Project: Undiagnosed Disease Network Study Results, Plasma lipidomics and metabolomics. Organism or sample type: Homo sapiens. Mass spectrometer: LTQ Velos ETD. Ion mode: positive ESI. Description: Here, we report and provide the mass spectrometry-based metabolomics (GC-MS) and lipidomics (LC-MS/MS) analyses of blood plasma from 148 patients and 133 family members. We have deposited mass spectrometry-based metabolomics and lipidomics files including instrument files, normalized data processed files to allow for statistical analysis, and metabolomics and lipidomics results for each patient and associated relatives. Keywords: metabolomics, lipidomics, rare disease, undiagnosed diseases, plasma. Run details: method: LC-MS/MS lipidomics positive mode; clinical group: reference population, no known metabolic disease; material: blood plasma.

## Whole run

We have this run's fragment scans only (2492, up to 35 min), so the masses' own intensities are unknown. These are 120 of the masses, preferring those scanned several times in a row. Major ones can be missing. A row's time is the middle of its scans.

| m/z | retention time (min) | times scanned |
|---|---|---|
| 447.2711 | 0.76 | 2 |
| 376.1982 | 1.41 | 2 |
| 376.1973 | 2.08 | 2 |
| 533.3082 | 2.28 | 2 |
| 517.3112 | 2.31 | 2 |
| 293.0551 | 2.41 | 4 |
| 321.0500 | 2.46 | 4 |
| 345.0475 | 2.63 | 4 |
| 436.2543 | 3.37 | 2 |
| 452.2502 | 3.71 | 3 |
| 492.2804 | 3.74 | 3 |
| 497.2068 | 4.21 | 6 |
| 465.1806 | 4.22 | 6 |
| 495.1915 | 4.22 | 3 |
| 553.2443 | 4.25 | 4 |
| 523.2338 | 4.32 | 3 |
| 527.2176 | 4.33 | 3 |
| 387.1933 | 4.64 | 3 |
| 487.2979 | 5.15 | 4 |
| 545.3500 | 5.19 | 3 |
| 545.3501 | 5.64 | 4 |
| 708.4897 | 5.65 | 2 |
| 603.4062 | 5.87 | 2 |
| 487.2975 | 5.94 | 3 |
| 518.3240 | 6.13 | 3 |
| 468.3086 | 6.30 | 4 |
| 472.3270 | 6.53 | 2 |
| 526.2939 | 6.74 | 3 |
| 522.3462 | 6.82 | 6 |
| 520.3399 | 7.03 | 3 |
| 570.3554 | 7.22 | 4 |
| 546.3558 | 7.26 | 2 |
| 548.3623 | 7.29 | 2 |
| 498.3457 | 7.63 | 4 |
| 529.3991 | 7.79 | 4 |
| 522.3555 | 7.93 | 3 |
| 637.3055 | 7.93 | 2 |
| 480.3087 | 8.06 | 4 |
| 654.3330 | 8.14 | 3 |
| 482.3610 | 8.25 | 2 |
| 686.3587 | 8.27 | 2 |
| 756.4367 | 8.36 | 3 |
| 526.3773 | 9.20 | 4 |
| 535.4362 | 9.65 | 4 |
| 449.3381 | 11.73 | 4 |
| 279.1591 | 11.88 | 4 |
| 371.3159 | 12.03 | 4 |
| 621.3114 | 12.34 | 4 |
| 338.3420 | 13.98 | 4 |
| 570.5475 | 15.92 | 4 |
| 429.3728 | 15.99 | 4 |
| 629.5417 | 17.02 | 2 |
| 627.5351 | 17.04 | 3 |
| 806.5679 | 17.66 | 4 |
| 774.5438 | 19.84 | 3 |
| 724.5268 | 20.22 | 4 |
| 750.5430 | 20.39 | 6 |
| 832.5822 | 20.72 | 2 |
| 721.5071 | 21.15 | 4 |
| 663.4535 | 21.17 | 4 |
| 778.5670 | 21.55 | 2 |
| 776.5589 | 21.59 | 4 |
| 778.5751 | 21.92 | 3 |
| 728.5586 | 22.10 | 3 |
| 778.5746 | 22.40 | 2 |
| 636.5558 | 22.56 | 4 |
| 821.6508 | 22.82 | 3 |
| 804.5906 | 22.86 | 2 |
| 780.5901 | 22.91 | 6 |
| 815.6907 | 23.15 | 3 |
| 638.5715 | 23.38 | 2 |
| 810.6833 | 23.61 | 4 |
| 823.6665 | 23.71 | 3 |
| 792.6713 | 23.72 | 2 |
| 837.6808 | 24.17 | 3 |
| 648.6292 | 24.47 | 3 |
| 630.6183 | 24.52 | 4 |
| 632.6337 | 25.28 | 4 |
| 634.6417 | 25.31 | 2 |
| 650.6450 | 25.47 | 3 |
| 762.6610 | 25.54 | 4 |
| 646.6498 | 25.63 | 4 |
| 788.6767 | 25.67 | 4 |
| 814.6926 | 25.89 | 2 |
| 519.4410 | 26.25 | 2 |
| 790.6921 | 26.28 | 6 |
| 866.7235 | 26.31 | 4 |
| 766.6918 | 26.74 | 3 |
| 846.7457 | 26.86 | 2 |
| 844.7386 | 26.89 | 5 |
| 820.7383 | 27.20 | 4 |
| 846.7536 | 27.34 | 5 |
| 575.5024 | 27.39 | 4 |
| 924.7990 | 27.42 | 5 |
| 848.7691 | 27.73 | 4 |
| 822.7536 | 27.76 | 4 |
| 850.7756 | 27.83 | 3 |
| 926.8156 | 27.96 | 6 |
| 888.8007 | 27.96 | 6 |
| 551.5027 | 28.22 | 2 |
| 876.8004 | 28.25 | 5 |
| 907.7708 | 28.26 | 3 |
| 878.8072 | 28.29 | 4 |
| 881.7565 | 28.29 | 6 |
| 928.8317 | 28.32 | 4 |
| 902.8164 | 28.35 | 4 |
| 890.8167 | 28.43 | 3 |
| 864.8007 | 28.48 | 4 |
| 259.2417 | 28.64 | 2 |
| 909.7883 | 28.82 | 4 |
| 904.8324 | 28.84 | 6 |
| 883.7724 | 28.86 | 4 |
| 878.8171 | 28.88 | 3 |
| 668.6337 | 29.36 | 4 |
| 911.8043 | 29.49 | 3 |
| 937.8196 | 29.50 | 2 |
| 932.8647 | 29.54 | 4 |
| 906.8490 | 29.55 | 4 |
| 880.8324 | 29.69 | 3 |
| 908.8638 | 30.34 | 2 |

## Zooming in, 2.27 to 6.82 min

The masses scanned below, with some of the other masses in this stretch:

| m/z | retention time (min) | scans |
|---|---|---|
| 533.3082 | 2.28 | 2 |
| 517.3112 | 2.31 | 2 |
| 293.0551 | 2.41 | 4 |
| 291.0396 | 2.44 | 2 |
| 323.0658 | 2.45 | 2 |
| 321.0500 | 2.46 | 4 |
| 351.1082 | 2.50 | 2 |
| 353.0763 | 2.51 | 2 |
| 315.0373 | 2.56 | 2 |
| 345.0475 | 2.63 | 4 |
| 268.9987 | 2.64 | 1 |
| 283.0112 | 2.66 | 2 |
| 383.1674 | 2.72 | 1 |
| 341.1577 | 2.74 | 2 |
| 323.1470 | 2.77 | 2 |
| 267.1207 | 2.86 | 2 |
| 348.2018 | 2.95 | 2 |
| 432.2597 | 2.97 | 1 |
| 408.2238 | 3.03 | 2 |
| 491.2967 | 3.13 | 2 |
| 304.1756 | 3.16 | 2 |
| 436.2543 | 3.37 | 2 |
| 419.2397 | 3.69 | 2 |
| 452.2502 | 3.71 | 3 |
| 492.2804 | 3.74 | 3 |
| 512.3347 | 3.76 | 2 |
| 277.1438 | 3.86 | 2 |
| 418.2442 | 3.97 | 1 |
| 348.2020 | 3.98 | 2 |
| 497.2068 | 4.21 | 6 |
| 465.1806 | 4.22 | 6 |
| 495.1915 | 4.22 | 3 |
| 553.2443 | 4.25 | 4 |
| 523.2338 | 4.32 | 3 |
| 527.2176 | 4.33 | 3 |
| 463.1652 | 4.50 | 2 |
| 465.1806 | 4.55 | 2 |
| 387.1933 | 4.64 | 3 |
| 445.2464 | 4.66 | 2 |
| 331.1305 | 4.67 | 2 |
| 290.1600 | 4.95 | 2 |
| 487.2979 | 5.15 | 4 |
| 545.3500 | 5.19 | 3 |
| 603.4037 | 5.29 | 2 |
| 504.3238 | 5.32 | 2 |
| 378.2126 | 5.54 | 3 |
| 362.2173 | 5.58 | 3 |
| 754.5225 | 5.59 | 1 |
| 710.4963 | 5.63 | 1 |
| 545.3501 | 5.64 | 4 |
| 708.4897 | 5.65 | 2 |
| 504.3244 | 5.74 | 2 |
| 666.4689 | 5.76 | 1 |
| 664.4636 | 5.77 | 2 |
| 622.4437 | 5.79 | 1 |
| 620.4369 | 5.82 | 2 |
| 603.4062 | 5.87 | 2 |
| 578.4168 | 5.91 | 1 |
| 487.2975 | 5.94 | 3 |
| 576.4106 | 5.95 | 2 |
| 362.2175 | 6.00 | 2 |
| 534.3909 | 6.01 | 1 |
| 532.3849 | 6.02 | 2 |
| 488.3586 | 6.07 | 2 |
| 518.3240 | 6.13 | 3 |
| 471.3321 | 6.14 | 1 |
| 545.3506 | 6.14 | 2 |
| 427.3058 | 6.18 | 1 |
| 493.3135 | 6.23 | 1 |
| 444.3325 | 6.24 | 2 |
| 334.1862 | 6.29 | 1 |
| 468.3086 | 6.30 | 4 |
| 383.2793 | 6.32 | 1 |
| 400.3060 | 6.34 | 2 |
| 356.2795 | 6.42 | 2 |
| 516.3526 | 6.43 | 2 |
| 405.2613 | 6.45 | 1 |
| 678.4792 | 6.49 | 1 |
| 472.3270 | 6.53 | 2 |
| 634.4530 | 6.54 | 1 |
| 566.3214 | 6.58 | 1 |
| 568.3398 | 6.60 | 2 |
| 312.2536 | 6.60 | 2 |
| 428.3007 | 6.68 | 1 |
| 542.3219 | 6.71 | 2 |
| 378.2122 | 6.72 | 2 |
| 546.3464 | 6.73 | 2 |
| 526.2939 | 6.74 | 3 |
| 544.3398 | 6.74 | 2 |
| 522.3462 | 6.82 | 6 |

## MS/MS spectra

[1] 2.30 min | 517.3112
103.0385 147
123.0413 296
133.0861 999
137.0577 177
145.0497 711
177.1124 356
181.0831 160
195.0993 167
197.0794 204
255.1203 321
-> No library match. Formula: undetermined. By mass alone: 133.0861 C6H13O3+, 103.0385 C4H7O3+.

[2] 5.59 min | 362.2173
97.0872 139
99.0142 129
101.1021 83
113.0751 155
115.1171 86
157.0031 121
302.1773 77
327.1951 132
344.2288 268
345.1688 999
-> Composition C17H32NO7+; not identified further. A better scan would help confirm this. Much of the strong signal is not assigned to this ion.

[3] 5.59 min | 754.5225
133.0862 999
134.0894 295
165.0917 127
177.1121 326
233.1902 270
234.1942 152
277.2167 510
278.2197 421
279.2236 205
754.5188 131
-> Ion formula probably C38H74NO13+. What was isolated is the M+2 isotope of that ion. (p = 0.74)

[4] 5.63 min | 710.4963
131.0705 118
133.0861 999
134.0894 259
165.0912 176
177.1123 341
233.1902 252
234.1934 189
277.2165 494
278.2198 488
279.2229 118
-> Likely formula C36H66O12 ([M+NH4]+, ion C36H70NO12+). What was isolated is the M+2 isotope of that ion. (p = 0.76)

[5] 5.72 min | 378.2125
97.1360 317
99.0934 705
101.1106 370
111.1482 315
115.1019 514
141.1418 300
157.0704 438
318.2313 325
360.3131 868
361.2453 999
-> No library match. Formula: undetermined.

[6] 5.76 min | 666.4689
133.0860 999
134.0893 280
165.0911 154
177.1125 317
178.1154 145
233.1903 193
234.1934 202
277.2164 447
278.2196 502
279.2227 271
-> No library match. Formula: undetermined. By mass alone: 133.0860 C6H13O3+.

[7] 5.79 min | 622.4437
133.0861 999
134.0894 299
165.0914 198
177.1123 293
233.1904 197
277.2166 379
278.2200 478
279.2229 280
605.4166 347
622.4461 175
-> Composition C32H62NO10+; not identified further. What was isolated is the M+2 isotope of that ion. (p = 0.91)

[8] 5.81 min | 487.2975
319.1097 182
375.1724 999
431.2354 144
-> [M+H]+ of C29H43O4P; best candidate, uncertain: CC(C)(C)c1cc2c(c(C(C)(C)C)c1)OP(=O)(O)Oc1c(cc(C(C)(C)C)cc1C(C)(C)C)C2. (p = 0.53). Likely class: Organic phosphoric acids and derivatives.
Annotated peaks:
319.1097 C17H20O4P+
375.1724 C21H28O4P+
431.2354 C25H36O4P+ (loss of C4H8)
Possible structures for C29H43O4P [M+H]+ (probability):
53% CC(C)(C)c1cc2c(c(C(C)(C)C)c1)OP(=O)(O)Oc1c(cc(C(C)(C)C)cc1C(C)(C)C)C2
4% CC(C)(C)c1ccc2c(C(C)(C)C)c1Cc1c(C(C)(C)C)ccc(c1C(C)(C)C)OP(=O)(O)O2
4% COP1(=O)Oc2c(cc(C(C)(C)C)cc2C(C)(C)C)-c2cc(C(C)(C)C)cc(C(C)(C)C)c2O1
4% CC(C)(C)c1cc2c(c(C(C)(C)C)c1)Cc1c(cc(C(C)(C)C)cc1C(C)(C)C)OP(=O)(O)O2
35% none of these

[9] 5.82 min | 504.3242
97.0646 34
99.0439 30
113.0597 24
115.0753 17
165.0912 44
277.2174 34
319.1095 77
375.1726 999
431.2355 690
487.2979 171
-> Ion formula probably C29H47NO4P+. (p = 0.59).
Annotated peaks:
319.1095 C17H20O4P+
375.1726 C21H28O4P+
431.2355 C25H36O4P+ (loss of C4H11N)
487.2979 C29H44O4P+ (loss of NH3)
Possible structures for C29H43O4P [M+NH4]+ (probability):
47% CC(C)(C)c1cc2c(c(C(C)(C)C)c1)OP(=O)(O)Oc1c(cc(C(C)(C)C)cc1C(C)(C)C)C2
53% none of these

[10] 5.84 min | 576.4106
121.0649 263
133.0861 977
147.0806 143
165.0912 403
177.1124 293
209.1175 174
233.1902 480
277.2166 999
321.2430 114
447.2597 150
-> [M+NH4]+ of C30H54O9; best candidate, uncertain: Anapoe-X-114, CC(C)(C)CC(C)(C)c1ccc(OCCOCCOCCOCCOCCOCCOCCOCCO)cc1. (p = 0.61). Likely class: Benzene and substituted derivatives.
Annotated peaks:
121.0649 C8H9O+
133.0861 C6H13O3+
147.0806 C10H11O+
165.0912 C10H13O2+
177.1124 C8H17O4+
209.1175 C12H17O3+
233.1902 C16H25O+
277.2166 C18H29O2+
447.2597 C22H39O9+
Possible structures for C30H54O9 [M+NH4]+ (probability):
61% Anapoe-X-114, CC(C)(C)CC(C)(C)c1ccc(OCCOCCOCCOCCOCCOCCOCCOCCO)cc1
39% none of these

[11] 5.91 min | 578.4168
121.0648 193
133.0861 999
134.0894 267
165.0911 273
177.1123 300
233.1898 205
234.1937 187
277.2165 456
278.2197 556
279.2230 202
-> Likely formula C30H54O9 ([M+NH4]+, ion C30H58NO9+). What was isolated is the M+2 isotope of that ion. (p = 0.79)

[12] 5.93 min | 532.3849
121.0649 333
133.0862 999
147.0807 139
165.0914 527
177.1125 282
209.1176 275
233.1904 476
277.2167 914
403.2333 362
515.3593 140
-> Likely CC(C)(C)CC(C)(C)c1ccc(OCCOCCOCCOCCOCCOCCOCCO)cc1 (C28H50O8, [M+NH4]+). (p = 0.74). Likely class: Benzene and substituted derivatives.
Annotated peaks:
121.0649 C8H9O+
147.0807 C10H11O+
165.0914 C10H13O2+
209.1176 C12H17O3+
233.1904 C16H25O+
277.2167 C18H29O2+
403.2333 C20H35O8+
515.3593 C28H51O8+ (loss of NH3)
Possible structures for C28H50O8 [M+NH4]+ (probability):
74% CC(C)(C)CC(C)(C)c1ccc(OCCOCCOCCOCCOCCOCCOCCO)cc1
26% none of these

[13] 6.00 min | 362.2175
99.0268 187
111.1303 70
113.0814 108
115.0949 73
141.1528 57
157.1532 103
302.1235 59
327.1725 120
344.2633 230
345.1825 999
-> Composition C17H32NO7+; not identified further. A better scan would help confirm this.

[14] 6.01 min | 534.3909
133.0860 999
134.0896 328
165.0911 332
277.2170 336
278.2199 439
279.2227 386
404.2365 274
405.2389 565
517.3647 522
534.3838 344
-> Ion formula probably C28H54NO8+. What was isolated is the M+2 isotope of that ion.

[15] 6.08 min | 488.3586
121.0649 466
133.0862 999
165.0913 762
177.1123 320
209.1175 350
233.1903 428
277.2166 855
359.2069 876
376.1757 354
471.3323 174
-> Likely CC(C)(C)CC(C)(C)c1ccc(OCCOCCOCCOCCOCCOCCO)cc1 (C26H46O7, [M+NH4]+). (p = 0.72). Likely class: Benzene and substituted derivatives.
Annotated peaks:
121.0649 C8H9O+
165.0913 C10H13O2+
209.1175 C12H17O3+
233.1903 C16H25O+
359.2069 C18H31O7+
471.3323 C26H47O7+ (loss of NH3)
Possible structures for C26H46O7 [M+NH4]+ (probability):
72% CC(C)(C)CC(C)(C)c1ccc(OCCOCCOCCOCCOCCOCCO)cc1
28% none of these

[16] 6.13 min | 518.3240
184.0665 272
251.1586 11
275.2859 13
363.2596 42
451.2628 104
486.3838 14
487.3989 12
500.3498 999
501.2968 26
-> Composition C26H49NO7P+; not identified further. A better scan would help confirm this. Much of the strong signal is not assigned to this ion.

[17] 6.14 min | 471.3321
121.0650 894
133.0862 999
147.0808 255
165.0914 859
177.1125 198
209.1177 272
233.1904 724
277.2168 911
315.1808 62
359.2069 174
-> Comes out with scan 15, and the two masses fit one molecule, C26H46O7, as [M+NH4]+ there and [M+H]+ here. [M+H]+ of C26H46O7; best candidate, uncertain: CC(C)(C)CC(C)(C)c1ccc(OCCOCCOCCOCCOCCOCCO)cc1. (p = 0.67). Likely class: Benzene and substituted derivatives.
Annotated peaks:
121.0650 C8H9O+
147.0808 C10H11O+
165.0914 C10H13O2+
209.1177 C12H17O3+
233.1904 C16H25O+
277.2168 C18H29O2+
315.1808 C16H27O6+
359.2069 C18H31O7+
Possible structures for C26H46O7 [M+H]+ (probability):
67% CC(C)(C)CC(C)(C)c1ccc(OCCOCCOCCOCCOCCOCCO)cc1
33% none of these

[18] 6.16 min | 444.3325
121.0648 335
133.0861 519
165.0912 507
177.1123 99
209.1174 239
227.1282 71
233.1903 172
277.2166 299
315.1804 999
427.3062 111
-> Likely CC(C)(C)CC(C)(C)c1ccc(OCCOCCOCCOCCOCCO)cc1 (C24H42O6, [M+NH4]+). (p = 0.71). Likely class: Benzene and substituted derivatives.
Annotated peaks:
121.0648 C8H9O+
165.0912 C10H13O2+
209.1174 C12H17O3+
227.1282 C12H19O4+
233.1903 C16H25O+
315.1804 C16H27O6+
427.3062 C24H43O6+ (loss of NH3)
Possible structures for C24H42O6 [M+NH4]+ (probability):
71% CC(C)(C)CC(C)(C)c1ccc(OCCOCCOCCOCCOCCO)cc1
4% CCCCCC(C)(C)c1ccc(OCCOCCOCCOCCOCCO)cc1
25% none of these

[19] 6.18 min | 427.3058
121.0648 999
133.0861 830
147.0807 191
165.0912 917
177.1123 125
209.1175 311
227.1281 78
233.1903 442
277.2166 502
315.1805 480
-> Comes out with scan 18, and the two masses fit one molecule, C24H42O6, as [M+NH4]+ there and [M+H]+ here. [M+H]+ of C24H42O6; best candidate, uncertain: CC(C)(C)CC(C)(C)c1ccc(OCCOCCOCCOCCOCCO)cc1. (p = 0.69). Likely class: Benzene and substituted derivatives.
Annotated peaks:
121.0648 C8H9O+
147.0807 C10H11O+
165.0912 C10H13O2+
209.1175 C12H17O3+
227.1281 C12H19O4+
233.1903 C16H25O+
277.2166 C18H29O2+
315.1805 C16H27O6+
Possible structures for C24H42O6 [M+H]+ (probability):
69% CC(C)(C)CC(C)(C)c1ccc(OCCOCCOCCOCCOCCO)cc1
4% CCCCCC(C)(C)c1ccc(OCCOCCOCCOCCOCCO)cc1
27% none of these

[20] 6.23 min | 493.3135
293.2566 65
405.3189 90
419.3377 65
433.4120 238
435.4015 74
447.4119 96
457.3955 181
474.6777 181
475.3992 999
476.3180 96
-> Composition C26H46NaO7+; not identified further. Another ion of the same compound would help confirm this.

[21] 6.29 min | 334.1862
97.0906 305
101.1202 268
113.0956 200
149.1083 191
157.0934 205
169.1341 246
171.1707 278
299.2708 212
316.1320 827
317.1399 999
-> Composition C15H28NO7+; not identified further. A better scan would help confirm this.

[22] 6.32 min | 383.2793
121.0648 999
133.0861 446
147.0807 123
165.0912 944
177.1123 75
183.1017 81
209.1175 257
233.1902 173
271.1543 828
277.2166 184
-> Likely Triton X-45(n=4), CC(C)(C)CC(C)(C)c1ccc(OCCOCCOCCOCCO)cc1 (C22H38O5, [M+H]+). (p = 0.75). Likely class: Benzene and substituted derivatives.
Annotated peaks:
121.0648 C8H9O+
147.0807 C10H11O+
165.0912 C10H13O2+
183.1017 C10H15O3+
209.1175 C12H17O3+
233.1902 C16H25O+
271.1543 C14H23O5+
277.2166 C18H29O2+
Possible structures for C22H38O5 [M+H]+ (probability):
75% Triton X-45(n=4), CC(C)(C)CC(C)(C)c1ccc(OCCOCCOCCOCCO)cc1
25% none of these

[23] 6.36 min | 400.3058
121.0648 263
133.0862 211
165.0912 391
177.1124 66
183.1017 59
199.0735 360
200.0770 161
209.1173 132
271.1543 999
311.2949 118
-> Appears at about the same time as scan 22, and the two masses fit one molecule, C22H38O5, as [M+H]+ there and [M+NH4]+ here. [M+NH4]+ of C22H38O5; best candidate, uncertain: Triton X-45(n=4), CC(C)(C)CC(C)(C)c1ccc(OCCOCCOCCOCCO)cc1. (p = 0.70). Likely class: Benzene and substituted derivatives.
Annotated peaks:
121.0648 C8H9O+
165.0912 C10H13O2+
183.1017 C10H15O3+
209.1173 C12H17O3+
271.1543 C14H23O5+
311.2949 C20H39O2+ (loss of C2H3NO3)
Possible structures for C22H38O5 [M+NH4]+ (probability):
70% Triton X-45(n=4), CC(C)(C)CC(C)(C)c1ccc(OCCOCCOCCOCCO)cc1
30% none of these

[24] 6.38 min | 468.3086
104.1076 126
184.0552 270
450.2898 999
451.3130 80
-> Ion formula probably C22H47NO7P+. Much of the strong signal is not assigned to this ion.

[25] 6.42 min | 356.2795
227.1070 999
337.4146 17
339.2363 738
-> Ion formula probably C20H38NO4+. Much of the strong signal is not assigned to this ion.

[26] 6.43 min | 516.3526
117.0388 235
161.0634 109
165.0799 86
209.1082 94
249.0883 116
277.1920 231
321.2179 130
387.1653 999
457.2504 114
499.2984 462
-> Ion formula probably C27H50NO8+. A better scan would help confirm this. Much of the strong signal is not assigned to this ion.

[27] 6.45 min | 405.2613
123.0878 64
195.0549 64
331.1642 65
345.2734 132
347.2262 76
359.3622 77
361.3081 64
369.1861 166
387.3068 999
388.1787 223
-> Ion formula probably C22H38NaO5+. Another ion of the same compound would help confirm this.

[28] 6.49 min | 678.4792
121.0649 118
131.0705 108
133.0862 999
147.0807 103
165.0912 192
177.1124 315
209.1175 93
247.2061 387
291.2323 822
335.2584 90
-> Tentatively CCCCCCCCCc1ccc(OCCOCCOCCOCCOCCOCCOCCOCCOCCOCCO)cc1 or a related isomer (C35H64O11, [M+NH4]+). (p = 0.53). Likely class: Phenol ethers.
Annotated peaks:
121.0649 C8H9O+
131.0705 C6H11O3+
133.0862 C6H13O3+
147.0807 C10H11O+
165.0912 C10H13O2+
177.1124 C8H17O4+
209.1175 C12H17O3+
247.2061 C17H27O+
291.2323 C19H31O2+
335.2584 C21H35O3+
Possible structures for C35H64O11 [M+NH4]+ (probability):
34% CCCCCCCCCc1ccc(OCCOCCOCCOCCOCCOCCOCCOCCOCCOCCO)cc1
6% CC(C)CC(C)CC(C)c1ccc(OCCOCCOCCOCCOCCOCCOCCOCCOCCOCCO)cc1
6% CCC(C)CCC(CC)c1ccc(OCCOCCOCCOCCOCCOCCOCCOCCOCCOCCO)cc1
4% CCCCCCC(C)(C)c1ccc(OCCOCCOCCOCCOCCOCCOCCOCCOCCOCCO)cc1
3% CC(C)CCCCCCc1ccc(OCCOCCOCCOCCOCCOCCOCCOCCOCCOCCO)cc1
47% none of these

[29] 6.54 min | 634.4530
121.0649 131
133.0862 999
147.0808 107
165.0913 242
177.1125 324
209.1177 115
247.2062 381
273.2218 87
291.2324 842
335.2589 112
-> [M+NH4]+ of C33H60O10; best candidate, uncertain: Nonoxynol-9, CCCCCCCCCc1ccc(OCCOCCOCCOCCOCCOCCOCCOCCOCCO)cc1. (p = 0.52). Likely class: Phenol ethers.
Annotated peaks:
121.0649 C8H9O+
133.0862 C6H13O3+
147.0808 C10H11O+
165.0913 C10H13O2+
177.1125 C8H17O4+
209.1177 C12H17O3+
247.2062 C17H27O+
273.2218 C19H29O+
291.2324 C19H31O2+
335.2589 C21H35O3+
Possible structures for C33H60O10 [M+NH4]+ (probability):
52% Nonoxynol-9, CCCCCCCCCc1ccc(OCCOCCOCCOCCOCCOCCOCCOCCOCCO)cc1
7% CCC(C)CCC(CC)c1ccc(OCCOCCOCCOCCOCCOCCOCCOCCOCCO)cc1
6% CCC(C)CC(C)(CC)c1ccc(OCCOCCOCCOCCOCCOCCOCCOCCOCCO)cc1
5% CCCCCCC(C)(C)c1ccc(OCCOCCOCCOCCOCCOCCOCCOCCOCCO)cc1
30% none of these

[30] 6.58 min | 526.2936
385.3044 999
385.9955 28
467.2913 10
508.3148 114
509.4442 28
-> Ion formula probably C30H36N7O2+. A better scan would help confirm this. Much of the strong signal is not assigned to this ion.

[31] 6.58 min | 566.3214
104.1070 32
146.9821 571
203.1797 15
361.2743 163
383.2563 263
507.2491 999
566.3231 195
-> Probably LPC 20:4, C28H50NO7P, as [M+Na]+. (p = 0.85).
Annotated peaks:
146.9821 C2H5NaO4P+
361.2743 C23H37O3+
507.2491 C25H41NaO7P+ (loss of C3H9N)
566.3231 C28H50NNaO7P+ precursor

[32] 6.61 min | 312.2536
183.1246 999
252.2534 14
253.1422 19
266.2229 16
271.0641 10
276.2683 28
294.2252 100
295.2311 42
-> Composition C18H34NO3+; not identified further. A better scan would help confirm this. (p = 0.96)

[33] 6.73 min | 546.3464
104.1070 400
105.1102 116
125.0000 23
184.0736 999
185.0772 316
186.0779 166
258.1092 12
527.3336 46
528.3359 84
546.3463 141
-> Ion formula probably C28H51NO7P+. What was isolated is the M+2 isotope of that ion. (p = 0.56)

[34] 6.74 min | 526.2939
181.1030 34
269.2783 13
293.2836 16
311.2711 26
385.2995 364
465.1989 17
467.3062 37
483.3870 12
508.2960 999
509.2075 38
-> Ion formula probably C30H36N7O2+. A better scan would help confirm this.

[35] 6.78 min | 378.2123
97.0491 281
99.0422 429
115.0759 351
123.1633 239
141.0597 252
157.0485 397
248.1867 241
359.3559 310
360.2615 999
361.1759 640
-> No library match. Formula: undetermined. By mass alone: 115.0759 C6H11O2+.

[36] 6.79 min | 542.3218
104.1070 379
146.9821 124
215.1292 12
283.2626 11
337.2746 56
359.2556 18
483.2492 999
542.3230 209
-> Likely formula C26H50NO7P ([M+Na]+, ion C26H50NNaO7P+). (p = 0.97). Likely class: Glycerophospholipids.
Annotated peaks:
104.1070 C5H14NO+
146.9821 C2H5NaO4P+
337.2746 C21H37O3+
483.2492 C23H41NaO7P+ (loss of C3H9N)
542.3230 C26H50NNaO7P+ precursor

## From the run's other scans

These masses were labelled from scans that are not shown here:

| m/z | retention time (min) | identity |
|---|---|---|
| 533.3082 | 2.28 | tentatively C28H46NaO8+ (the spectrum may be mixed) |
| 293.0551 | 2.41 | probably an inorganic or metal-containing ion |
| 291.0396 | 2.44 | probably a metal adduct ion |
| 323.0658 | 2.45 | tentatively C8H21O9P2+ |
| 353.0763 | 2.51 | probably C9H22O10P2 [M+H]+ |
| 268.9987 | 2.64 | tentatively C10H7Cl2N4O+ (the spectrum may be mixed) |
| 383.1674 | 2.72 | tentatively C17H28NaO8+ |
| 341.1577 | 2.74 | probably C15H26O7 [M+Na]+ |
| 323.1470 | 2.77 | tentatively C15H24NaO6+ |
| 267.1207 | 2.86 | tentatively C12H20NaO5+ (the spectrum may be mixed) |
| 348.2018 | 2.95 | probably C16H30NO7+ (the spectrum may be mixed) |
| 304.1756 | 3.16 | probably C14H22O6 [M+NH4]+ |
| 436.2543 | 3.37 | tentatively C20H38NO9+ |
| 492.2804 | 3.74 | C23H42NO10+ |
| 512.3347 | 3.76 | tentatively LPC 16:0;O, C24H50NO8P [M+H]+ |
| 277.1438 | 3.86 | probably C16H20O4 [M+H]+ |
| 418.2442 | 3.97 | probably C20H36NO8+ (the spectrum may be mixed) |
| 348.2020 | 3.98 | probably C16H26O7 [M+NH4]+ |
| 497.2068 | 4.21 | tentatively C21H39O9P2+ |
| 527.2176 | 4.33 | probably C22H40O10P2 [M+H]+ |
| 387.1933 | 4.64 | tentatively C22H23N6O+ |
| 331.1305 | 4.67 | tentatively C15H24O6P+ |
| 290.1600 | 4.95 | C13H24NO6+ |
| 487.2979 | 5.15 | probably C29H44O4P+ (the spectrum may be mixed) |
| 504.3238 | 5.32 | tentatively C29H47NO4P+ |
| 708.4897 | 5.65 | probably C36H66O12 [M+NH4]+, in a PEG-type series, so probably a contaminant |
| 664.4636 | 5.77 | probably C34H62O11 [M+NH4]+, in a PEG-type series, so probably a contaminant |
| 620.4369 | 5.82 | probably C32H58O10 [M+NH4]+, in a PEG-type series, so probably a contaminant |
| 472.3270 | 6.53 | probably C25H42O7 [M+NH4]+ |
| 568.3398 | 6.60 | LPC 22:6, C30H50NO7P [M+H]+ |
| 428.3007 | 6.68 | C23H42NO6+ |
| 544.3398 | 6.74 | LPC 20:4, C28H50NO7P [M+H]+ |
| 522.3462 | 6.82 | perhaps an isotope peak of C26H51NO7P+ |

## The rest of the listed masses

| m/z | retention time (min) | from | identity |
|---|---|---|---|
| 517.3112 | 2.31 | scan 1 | unassigned |
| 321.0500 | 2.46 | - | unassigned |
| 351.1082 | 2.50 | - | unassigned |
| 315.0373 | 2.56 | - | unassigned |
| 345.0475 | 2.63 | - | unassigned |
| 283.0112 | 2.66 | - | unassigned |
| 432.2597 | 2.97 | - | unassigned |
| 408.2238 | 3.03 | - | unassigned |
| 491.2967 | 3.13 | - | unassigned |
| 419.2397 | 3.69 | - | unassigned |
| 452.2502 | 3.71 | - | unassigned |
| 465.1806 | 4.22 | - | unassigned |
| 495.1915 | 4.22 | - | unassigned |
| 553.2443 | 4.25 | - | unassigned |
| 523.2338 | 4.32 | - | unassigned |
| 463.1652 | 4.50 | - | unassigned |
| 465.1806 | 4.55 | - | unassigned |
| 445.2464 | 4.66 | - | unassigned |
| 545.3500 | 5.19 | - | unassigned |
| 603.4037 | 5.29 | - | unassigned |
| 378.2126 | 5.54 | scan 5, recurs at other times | unassigned (perhaps background, or a peak's tail) |
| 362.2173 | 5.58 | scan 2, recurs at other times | probably C17H32NO7+ (the spectrum may be mixed) (perhaps background, or a peak's tail) |
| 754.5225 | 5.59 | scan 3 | perhaps an isotope peak of C38H74NO13+, in a PEG-type series, so probably a contaminant |
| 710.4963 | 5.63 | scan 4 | perhaps an isotope peak of C36H70NO12+, in a PEG-type series, so probably a contaminant |
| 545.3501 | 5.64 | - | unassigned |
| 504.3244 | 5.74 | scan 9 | tentatively C29H47NO4P+ |
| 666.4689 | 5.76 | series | probably a PEG-type polymer or detergent, one of a series with steps of C2H4O |
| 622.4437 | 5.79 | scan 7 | perhaps an isotope peak of C32H62NO10+, in a PEG-type series, so probably a contaminant |
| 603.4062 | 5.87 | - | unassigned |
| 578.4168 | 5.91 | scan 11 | perhaps an isotope peak of C30H58NO9+, in a PEG-type series, so probably a contaminant |
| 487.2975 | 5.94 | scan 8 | tentatively CC(C)(C)c1cc2c(c(C(C)(C)C)c1)OP(=O)(O)Oc1c(cc(C(C)(C)C)cc1C(C)(C)C)C2, C29H43O4P [M+H]+, usually a lab contaminant |
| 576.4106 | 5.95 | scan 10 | tentatively Anapoe-X-114, C30H54O9 [M+NH4]+, usually a lab contaminant |
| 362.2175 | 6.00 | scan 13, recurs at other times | probably C17H32NO7+ (perhaps background, or a peak's tail) |
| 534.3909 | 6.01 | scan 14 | perhaps an isotope peak of C28H54NO8+, in a PEG-type series, so probably a contaminant |
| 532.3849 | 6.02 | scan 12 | likely CC(C)(C)CC(C)(C)c1ccc(OCCOCCOCCOCCOCCOCCOCCO)cc1, C28H50O8 [M+NH4]+, usually a lab contaminant |
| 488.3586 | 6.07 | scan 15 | likely CC(C)(C)CC(C)(C)c1ccc(OCCOCCOCCOCCOCCOCCO)cc1, C26H46O7 [M+NH4]+, usually a lab contaminant |
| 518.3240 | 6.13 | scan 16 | probably C26H49NO7P+ (the spectrum may be mixed) |
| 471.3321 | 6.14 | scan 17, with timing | probably [M+H]+ of the molecule that gives 488.3586 (C26H46O7), usually a lab contaminant |
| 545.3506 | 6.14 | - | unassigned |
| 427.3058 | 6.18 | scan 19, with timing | probably [M+H]+ of the molecule that gives 444.3325 (likely CC(C)(C)CC(C)(C)c1ccc(OCCOCCOCCOCCOCCO)cc1), usually a lab contaminant |
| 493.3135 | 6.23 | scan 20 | probably C26H46NaO7+ |
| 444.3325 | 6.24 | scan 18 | likely CC(C)(C)CC(C)(C)c1ccc(OCCOCCOCCOCCOCCO)cc1, C24H42O6 [M+NH4]+, usually a lab contaminant |
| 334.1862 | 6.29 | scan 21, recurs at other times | probably C15H28NO7+ (perhaps background, or a peak's tail) |
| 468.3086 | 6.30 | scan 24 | tentatively C22H47NO7P+ (the spectrum may be mixed) |
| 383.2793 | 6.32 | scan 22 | likely Triton X-45(n=4), C22H38O5 [M+H]+, usually a lab contaminant |
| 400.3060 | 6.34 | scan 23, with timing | probably [M+NH4]+ of the molecule that gives 383.2793 (likely Triton X-45(n=4)), usually a lab contaminant |
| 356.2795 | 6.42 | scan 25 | tentatively C20H38NO4+ (the spectrum may be mixed), in a PEG-type series, so probably a contaminant |
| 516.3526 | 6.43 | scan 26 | tentatively C27H50NO8+ (the spectrum may be mixed) |
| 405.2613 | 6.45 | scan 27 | tentatively C22H38NaO5+ |
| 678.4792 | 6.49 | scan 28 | tentatively CCCCCCCCCc1ccc(OCCOCCOCCOCCOCCOCCOCCOCCOCCOCCO)cc1 or an isomer, C35H64O11 [M+NH4]+, usually a lab contaminant |
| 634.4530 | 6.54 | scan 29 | tentatively Nonoxynol-9, C33H60O10 [M+NH4]+, usually a lab contaminant |
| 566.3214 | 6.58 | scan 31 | likely LPC 20:4, C28H50NO7P [M+Na]+ |
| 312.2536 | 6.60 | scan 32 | probably C18H34NO3+, in a PEG-type series, so probably a contaminant |
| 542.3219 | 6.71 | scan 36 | probably C26H50NO7P [M+Na]+ |
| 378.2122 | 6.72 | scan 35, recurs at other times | unassigned (perhaps background, or a peak's tail) |
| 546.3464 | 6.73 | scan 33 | perhaps an isotope peak of C28H51NO7P+ |
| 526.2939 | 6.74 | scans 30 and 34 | tentatively C30H36N7O2+ (the spectrum may be mixed) |

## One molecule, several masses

- At 6.07 min, 2 masses probably come from one molecule, likely CC(C)(C)CC(C)(C)c1ccc(OCCOCCOCCOCCOCCOCCO)cc1 (C26H46O7), usually a lab contaminant: 488.3586 [M+NH4]+ and 471.3321 [M+H]+.
- At 6.24 min, 2 masses probably come from one molecule, likely CC(C)(C)CC(C)(C)c1ccc(OCCOCCOCCOCCOCCO)cc1 (C24H42O6), usually a lab contaminant: 444.3325 [M+NH4]+ and 427.3058 [M+H]+.
- At 6.32 min, 2 masses probably come from one molecule, likely Triton X-45(n=4) (C22H38O5), usually a lab contaminant: 383.2793 [M+H]+ and 400.3060 [M+NH4]+.